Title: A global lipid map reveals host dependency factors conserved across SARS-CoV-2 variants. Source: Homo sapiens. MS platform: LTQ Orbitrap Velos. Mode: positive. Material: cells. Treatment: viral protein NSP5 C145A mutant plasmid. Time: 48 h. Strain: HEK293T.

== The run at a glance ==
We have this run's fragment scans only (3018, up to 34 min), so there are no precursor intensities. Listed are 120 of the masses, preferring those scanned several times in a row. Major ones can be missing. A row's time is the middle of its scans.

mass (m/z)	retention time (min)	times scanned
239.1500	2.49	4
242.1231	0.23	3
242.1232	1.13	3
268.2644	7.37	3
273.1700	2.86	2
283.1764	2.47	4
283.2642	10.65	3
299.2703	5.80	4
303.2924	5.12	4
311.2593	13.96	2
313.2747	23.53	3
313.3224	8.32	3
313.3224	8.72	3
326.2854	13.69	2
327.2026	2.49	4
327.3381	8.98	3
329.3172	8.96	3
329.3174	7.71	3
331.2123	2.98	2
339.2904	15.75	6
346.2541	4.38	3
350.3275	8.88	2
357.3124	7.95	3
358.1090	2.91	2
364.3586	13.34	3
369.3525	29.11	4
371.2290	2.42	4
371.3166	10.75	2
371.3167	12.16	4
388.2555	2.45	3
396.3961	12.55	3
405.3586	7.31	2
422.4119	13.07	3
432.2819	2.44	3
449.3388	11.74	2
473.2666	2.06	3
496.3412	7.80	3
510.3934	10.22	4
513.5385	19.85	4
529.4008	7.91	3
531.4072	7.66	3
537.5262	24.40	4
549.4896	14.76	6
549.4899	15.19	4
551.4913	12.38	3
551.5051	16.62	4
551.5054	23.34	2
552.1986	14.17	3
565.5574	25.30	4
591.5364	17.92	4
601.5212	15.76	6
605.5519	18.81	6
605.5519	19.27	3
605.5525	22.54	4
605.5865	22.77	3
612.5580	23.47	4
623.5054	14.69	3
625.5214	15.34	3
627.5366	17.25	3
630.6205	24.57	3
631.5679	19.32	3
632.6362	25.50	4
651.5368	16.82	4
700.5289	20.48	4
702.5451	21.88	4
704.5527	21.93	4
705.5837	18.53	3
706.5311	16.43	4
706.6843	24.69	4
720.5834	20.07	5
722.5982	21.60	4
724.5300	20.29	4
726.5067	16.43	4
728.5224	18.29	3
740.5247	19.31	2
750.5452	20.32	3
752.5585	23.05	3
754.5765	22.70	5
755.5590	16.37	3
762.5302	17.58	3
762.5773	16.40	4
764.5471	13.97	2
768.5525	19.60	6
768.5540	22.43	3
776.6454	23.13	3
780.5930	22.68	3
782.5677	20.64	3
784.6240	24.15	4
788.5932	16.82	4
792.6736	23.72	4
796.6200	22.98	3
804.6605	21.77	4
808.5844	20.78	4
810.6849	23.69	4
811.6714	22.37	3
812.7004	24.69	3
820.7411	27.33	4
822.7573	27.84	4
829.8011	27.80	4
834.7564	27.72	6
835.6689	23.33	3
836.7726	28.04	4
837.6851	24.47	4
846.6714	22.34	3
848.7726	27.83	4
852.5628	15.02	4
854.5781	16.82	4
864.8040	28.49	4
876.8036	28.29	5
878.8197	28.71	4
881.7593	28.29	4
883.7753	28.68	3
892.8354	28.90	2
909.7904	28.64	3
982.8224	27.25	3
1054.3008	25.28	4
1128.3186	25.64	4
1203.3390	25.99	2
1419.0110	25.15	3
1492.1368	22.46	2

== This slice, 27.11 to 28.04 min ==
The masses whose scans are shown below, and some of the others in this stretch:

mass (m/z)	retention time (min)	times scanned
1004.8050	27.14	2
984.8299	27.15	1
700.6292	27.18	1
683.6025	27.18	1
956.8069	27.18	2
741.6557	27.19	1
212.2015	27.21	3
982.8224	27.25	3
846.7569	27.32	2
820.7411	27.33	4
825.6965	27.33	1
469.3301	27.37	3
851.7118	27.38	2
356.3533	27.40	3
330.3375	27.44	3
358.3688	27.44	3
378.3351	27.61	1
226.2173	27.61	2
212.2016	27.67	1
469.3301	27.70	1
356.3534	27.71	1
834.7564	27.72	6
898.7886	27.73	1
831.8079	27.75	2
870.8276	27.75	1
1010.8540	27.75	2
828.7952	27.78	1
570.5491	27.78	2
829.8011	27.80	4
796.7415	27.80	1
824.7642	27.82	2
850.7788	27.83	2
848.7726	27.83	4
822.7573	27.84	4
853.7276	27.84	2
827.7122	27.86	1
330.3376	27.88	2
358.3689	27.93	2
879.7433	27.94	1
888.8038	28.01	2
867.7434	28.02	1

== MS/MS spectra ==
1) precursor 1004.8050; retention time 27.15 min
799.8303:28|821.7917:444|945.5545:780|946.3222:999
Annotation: The ion is C58H112NNaO8P+. This scan alone may not settle the call. Much of the strong signal is not assigned to this ion.

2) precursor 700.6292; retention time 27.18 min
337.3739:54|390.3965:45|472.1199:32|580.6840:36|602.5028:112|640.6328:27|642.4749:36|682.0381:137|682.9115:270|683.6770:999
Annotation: Ion formula probably C42H86NO4S+. This scan alone may not settle the call. Much of the strong signal is not assigned to this ion.

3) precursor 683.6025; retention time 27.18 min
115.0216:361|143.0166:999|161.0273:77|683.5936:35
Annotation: Ion formula probably C42H83O4S+. (p = 0.76).
Assigned peaks: 115.0216: C5H7OS+ | 143.0166: C6H7O2S+ | 161.0273: C6H9O3S+

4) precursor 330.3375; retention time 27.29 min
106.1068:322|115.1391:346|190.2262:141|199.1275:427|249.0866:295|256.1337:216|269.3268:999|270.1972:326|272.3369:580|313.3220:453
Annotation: Ion formula probably C20H44NO2+. Much of the strong signal is not assigned to this ion.

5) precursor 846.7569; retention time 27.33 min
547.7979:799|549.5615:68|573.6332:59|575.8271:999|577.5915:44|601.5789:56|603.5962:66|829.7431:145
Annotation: Ion formula probably C53H100NO6+. This scan alone may not settle the call. Much of the strong signal is not assigned to this ion.

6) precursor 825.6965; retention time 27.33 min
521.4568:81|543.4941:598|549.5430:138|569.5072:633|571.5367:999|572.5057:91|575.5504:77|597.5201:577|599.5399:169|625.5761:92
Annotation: The ion is C51H94NaO6+. This scan alone may not settle the call.

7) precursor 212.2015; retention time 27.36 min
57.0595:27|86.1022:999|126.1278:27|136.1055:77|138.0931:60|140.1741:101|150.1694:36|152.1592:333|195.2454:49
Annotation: Ion formula probably C13H26NO+. Much of the strong signal is not assigned to this ion.

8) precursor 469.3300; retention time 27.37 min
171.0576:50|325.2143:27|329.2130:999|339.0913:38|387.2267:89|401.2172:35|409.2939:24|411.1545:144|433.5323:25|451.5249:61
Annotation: Ion formula probably C28H46NaO4+. (p = 0.68).
Assigned peaks: 329.2130: C21H29O3+

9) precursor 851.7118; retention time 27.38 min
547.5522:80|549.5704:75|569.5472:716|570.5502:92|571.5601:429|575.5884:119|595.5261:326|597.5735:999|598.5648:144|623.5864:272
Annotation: The ion is C53H96NaO6+. This scan alone may not settle the call.

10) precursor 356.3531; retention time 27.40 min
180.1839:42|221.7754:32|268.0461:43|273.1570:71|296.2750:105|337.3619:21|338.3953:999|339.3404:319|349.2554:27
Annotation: Ion formula probably C22H46NO2+. Much of the strong signal is not assigned to this ion.

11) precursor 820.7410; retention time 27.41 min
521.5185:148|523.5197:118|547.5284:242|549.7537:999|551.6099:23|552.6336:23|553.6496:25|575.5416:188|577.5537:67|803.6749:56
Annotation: The ion is C51H98NO6+. This scan alone may not settle the call. Much of the strong signal is not assigned to this ion.

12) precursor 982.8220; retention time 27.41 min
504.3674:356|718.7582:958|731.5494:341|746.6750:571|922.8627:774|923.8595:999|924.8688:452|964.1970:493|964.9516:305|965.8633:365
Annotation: Ion formula probably C58H113NO8P+. This ion alone may not settle the call.

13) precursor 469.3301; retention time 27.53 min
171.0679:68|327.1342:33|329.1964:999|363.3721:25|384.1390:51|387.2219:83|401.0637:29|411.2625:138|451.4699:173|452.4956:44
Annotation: Ion formula probably C28H46NaO4+. This scan alone may not settle the call. Much of the strong signal is not assigned to this ion.

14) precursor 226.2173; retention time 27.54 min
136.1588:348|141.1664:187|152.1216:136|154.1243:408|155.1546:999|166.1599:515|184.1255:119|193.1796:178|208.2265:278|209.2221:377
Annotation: Ion formula probably C14H28NO+. This scan alone may not settle the call. Much of the strong signal is not assigned to this ion.

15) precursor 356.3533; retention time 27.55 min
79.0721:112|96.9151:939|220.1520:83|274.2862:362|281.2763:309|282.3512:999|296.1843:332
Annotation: The ion is C22H46NO2+.

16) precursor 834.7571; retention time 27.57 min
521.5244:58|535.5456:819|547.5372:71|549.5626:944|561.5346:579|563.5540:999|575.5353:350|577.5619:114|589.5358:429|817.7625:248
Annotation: Ion formula probably C52H100NO6+.

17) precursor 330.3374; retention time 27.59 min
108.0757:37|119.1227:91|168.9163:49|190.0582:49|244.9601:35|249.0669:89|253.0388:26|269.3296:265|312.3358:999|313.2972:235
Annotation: Ion formula probably C20H44NO2+. Much of the strong signal is not assigned to this ion.

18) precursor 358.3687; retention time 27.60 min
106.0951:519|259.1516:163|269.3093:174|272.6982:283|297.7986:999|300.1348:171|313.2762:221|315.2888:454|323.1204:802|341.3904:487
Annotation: Ion formula probably C22H48NO2+. Much of the strong signal is not assigned to this ion.

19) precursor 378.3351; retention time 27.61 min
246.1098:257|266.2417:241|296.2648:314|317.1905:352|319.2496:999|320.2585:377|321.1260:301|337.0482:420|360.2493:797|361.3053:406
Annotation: The ion is C22H45NNaO2+. This ion alone may not settle the call. Much of the strong signal is not assigned to this ion.

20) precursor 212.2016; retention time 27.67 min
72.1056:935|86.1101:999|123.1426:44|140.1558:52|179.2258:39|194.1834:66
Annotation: Ion formula probably C13H26NO+. (p = 0.85)

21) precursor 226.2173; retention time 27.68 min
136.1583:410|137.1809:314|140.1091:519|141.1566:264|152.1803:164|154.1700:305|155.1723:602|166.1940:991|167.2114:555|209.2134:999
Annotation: Ion formula probably C14H28NO+. This scan alone may not settle the call. Much of the strong signal is not assigned to this ion.

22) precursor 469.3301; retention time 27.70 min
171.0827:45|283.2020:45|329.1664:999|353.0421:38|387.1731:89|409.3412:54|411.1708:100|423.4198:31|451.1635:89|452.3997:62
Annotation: Ion formula probably C28H46NaO4+. This scan alone may not settle the call. Much of the strong signal is not assigned to this ion.

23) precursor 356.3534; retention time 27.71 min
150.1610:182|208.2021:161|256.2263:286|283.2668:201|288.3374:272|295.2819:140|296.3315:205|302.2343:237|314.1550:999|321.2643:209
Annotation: Likely formula C22H45NO2 ([M+H]+, ion C22H46NO2+). Much of the strong signal is not assigned to this ion.

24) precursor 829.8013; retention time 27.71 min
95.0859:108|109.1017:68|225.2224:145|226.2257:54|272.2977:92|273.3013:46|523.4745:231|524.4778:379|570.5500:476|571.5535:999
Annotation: Low-mass fragments fit 109.1017 C8H13+, 95.0859 C7H11+.

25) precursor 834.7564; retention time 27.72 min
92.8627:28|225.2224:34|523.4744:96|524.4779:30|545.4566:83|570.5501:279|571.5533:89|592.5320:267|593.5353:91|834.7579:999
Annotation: Ion formula probably C52H100NO6+. This scan alone may not settle the call.

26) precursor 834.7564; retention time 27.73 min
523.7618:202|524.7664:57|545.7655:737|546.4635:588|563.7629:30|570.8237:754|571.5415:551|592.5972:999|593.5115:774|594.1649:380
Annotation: Ion formula probably C52H100NO6+.

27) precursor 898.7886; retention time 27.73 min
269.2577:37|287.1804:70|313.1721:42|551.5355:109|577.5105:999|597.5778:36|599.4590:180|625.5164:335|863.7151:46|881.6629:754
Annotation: The ion is C57H104NO6+.

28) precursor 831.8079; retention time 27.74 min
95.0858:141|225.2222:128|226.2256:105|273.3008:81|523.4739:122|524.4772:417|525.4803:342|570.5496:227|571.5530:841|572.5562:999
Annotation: Low-mass fragments fit 95.0858 C7H11+.

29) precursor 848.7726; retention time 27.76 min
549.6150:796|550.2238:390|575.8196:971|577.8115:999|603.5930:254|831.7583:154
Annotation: Ion formula probably C53H102NO6+. This scan alone may not settle the call. Much of the strong signal is not assigned to this ion.

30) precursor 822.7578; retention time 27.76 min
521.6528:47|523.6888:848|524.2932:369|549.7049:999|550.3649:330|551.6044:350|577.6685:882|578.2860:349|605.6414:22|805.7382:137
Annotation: Ion formula probably C51H100NO6+.

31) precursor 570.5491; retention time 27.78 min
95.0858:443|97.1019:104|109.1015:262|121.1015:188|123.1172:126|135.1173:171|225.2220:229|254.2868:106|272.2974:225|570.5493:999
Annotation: Low-mass fragments fit 135.1173 C10H15+, 123.1172 C9H15+, 121.1015 C9H13+, 109.1015 C8H13+, 97.1019 C7H13+, 95.0858 C7H11+.

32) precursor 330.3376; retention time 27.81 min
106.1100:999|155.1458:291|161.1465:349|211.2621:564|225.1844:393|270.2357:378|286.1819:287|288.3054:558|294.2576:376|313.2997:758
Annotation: Ion formula probably C20H44NO2+. Much of the strong signal is not assigned to this ion.

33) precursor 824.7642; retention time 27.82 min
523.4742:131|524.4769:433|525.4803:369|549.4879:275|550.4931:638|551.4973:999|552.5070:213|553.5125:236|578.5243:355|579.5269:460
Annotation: Ion formula probably C51H100NO6+. What was isolated is the M+2 isotope of that ion.

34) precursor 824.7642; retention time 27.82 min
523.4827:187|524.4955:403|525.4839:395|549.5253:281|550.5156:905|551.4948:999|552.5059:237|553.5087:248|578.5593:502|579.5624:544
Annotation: Ion formula probably C51H100NO6+. What was isolated is the M+2 isotope of that ion.

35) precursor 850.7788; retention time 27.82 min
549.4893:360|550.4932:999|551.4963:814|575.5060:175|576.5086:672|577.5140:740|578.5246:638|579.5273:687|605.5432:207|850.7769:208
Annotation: Ion formula probably C53H102NO6+. What was isolated is the M+2 isotope of that ion.

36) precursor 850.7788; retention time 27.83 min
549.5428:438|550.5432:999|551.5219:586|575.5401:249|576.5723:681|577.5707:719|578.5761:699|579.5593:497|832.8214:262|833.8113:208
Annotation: Ion formula probably C53H102NO6+. What was isolated is the M+2 isotope of that ion.

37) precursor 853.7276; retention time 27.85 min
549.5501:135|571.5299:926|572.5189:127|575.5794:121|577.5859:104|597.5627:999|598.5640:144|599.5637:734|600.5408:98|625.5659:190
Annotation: Ion formula probably C53H98NaO6+.
Assigned peaks: 571.5299: C35H71O5+ | 572.5189: C38H68O3+• | 575.5794: C39H75O2+ | 597.5627: C41H73O2+ | 599.5637: C37H75O5+

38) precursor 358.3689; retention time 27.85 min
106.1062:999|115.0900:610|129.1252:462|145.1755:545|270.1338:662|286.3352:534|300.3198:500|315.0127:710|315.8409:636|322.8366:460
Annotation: Ion formula probably C22H48NO2+. Much of the strong signal is not assigned to this ion.

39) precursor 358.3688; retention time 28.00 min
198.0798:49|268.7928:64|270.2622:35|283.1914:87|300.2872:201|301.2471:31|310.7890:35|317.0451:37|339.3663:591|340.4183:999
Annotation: Ion formula probably C22H48NO2+. Much of the strong signal is not assigned to this ion.

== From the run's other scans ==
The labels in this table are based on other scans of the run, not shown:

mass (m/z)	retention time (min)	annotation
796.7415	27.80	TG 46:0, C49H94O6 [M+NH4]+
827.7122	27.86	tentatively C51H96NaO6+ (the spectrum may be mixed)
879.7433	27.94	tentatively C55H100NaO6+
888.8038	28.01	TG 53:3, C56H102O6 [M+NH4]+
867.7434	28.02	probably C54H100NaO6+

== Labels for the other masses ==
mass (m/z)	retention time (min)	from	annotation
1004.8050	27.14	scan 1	probably C58H112NNaO8P+ (the spectrum may be mixed)
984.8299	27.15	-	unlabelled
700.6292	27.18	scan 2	tentatively C42H86NO4S+ (the spectrum may be mixed)
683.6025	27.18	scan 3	tentatively C42H83O4S+
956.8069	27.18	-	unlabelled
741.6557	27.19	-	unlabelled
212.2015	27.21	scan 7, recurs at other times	tentatively C13H26NO+ (the spectrum may be mixed) (perhaps background, or a peak's tail)
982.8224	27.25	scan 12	tentatively C58H113NO8P+
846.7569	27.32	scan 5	tentatively C53H100NO6+ (the spectrum may be mixed)
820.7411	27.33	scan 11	probably C51H98NO6+ (the spectrum may be mixed)
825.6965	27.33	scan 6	probably C51H94NaO6+
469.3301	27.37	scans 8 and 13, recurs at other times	tentatively C28H46NaO4+ (perhaps background, or a peak's tail)
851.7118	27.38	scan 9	probably C53H96NaO6+
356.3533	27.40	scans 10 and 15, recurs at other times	tentatively C22H46NO2+ (the spectrum may be mixed) (perhaps background, or a peak's tail)
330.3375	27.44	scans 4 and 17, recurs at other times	tentatively C20H44NO2+ (the spectrum may be mixed) (perhaps background, or a peak's tail)
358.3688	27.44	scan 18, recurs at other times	tentatively C22H48NO2+ (the spectrum may be mixed) (perhaps background, or a peak's tail)
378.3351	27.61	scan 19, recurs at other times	probably C22H45NNaO2+ (the spectrum may be mixed) (perhaps background, or a peak's tail)
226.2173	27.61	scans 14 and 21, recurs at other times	tentatively C14H28NO+ (the spectrum may be mixed) (perhaps background, or a peak's tail)
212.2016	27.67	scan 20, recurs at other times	tentatively C13H26NO+ (perhaps background, or a peak's tail)
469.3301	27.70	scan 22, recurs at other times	tentatively C28H46NaO4+ (the spectrum may be mixed) (perhaps background, or a peak's tail)
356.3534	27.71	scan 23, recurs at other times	probably C22H45NO2 [M+H]+ (the spectrum may be mixed) (perhaps background, or a peak's tail)
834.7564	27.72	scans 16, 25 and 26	tentatively C52H100NO6+
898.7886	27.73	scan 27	probably C57H104NO6+
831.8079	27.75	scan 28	unlabelled
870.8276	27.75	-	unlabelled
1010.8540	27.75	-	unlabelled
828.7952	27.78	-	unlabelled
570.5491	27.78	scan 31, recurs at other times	unlabelled (perhaps background, or a peak's tail)
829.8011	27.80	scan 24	unlabelled
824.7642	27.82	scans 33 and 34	perhaps an isotope peak of C51H100NO6+
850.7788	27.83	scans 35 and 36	perhaps an isotope peak of C53H102NO6+
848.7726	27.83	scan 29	tentatively C53H102NO6+ (the spectrum may be mixed)
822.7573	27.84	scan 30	tentatively C51H100NO6+
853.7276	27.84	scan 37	tentatively C53H98NaO6+
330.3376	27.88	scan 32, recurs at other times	tentatively C20H44NO2+ (the spectrum may be mixed) (perhaps background, or a peak's tail)
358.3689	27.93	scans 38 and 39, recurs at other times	tentatively C22H48NO2+ (the spectrum may be mixed) (perhaps background, or a peak's tail)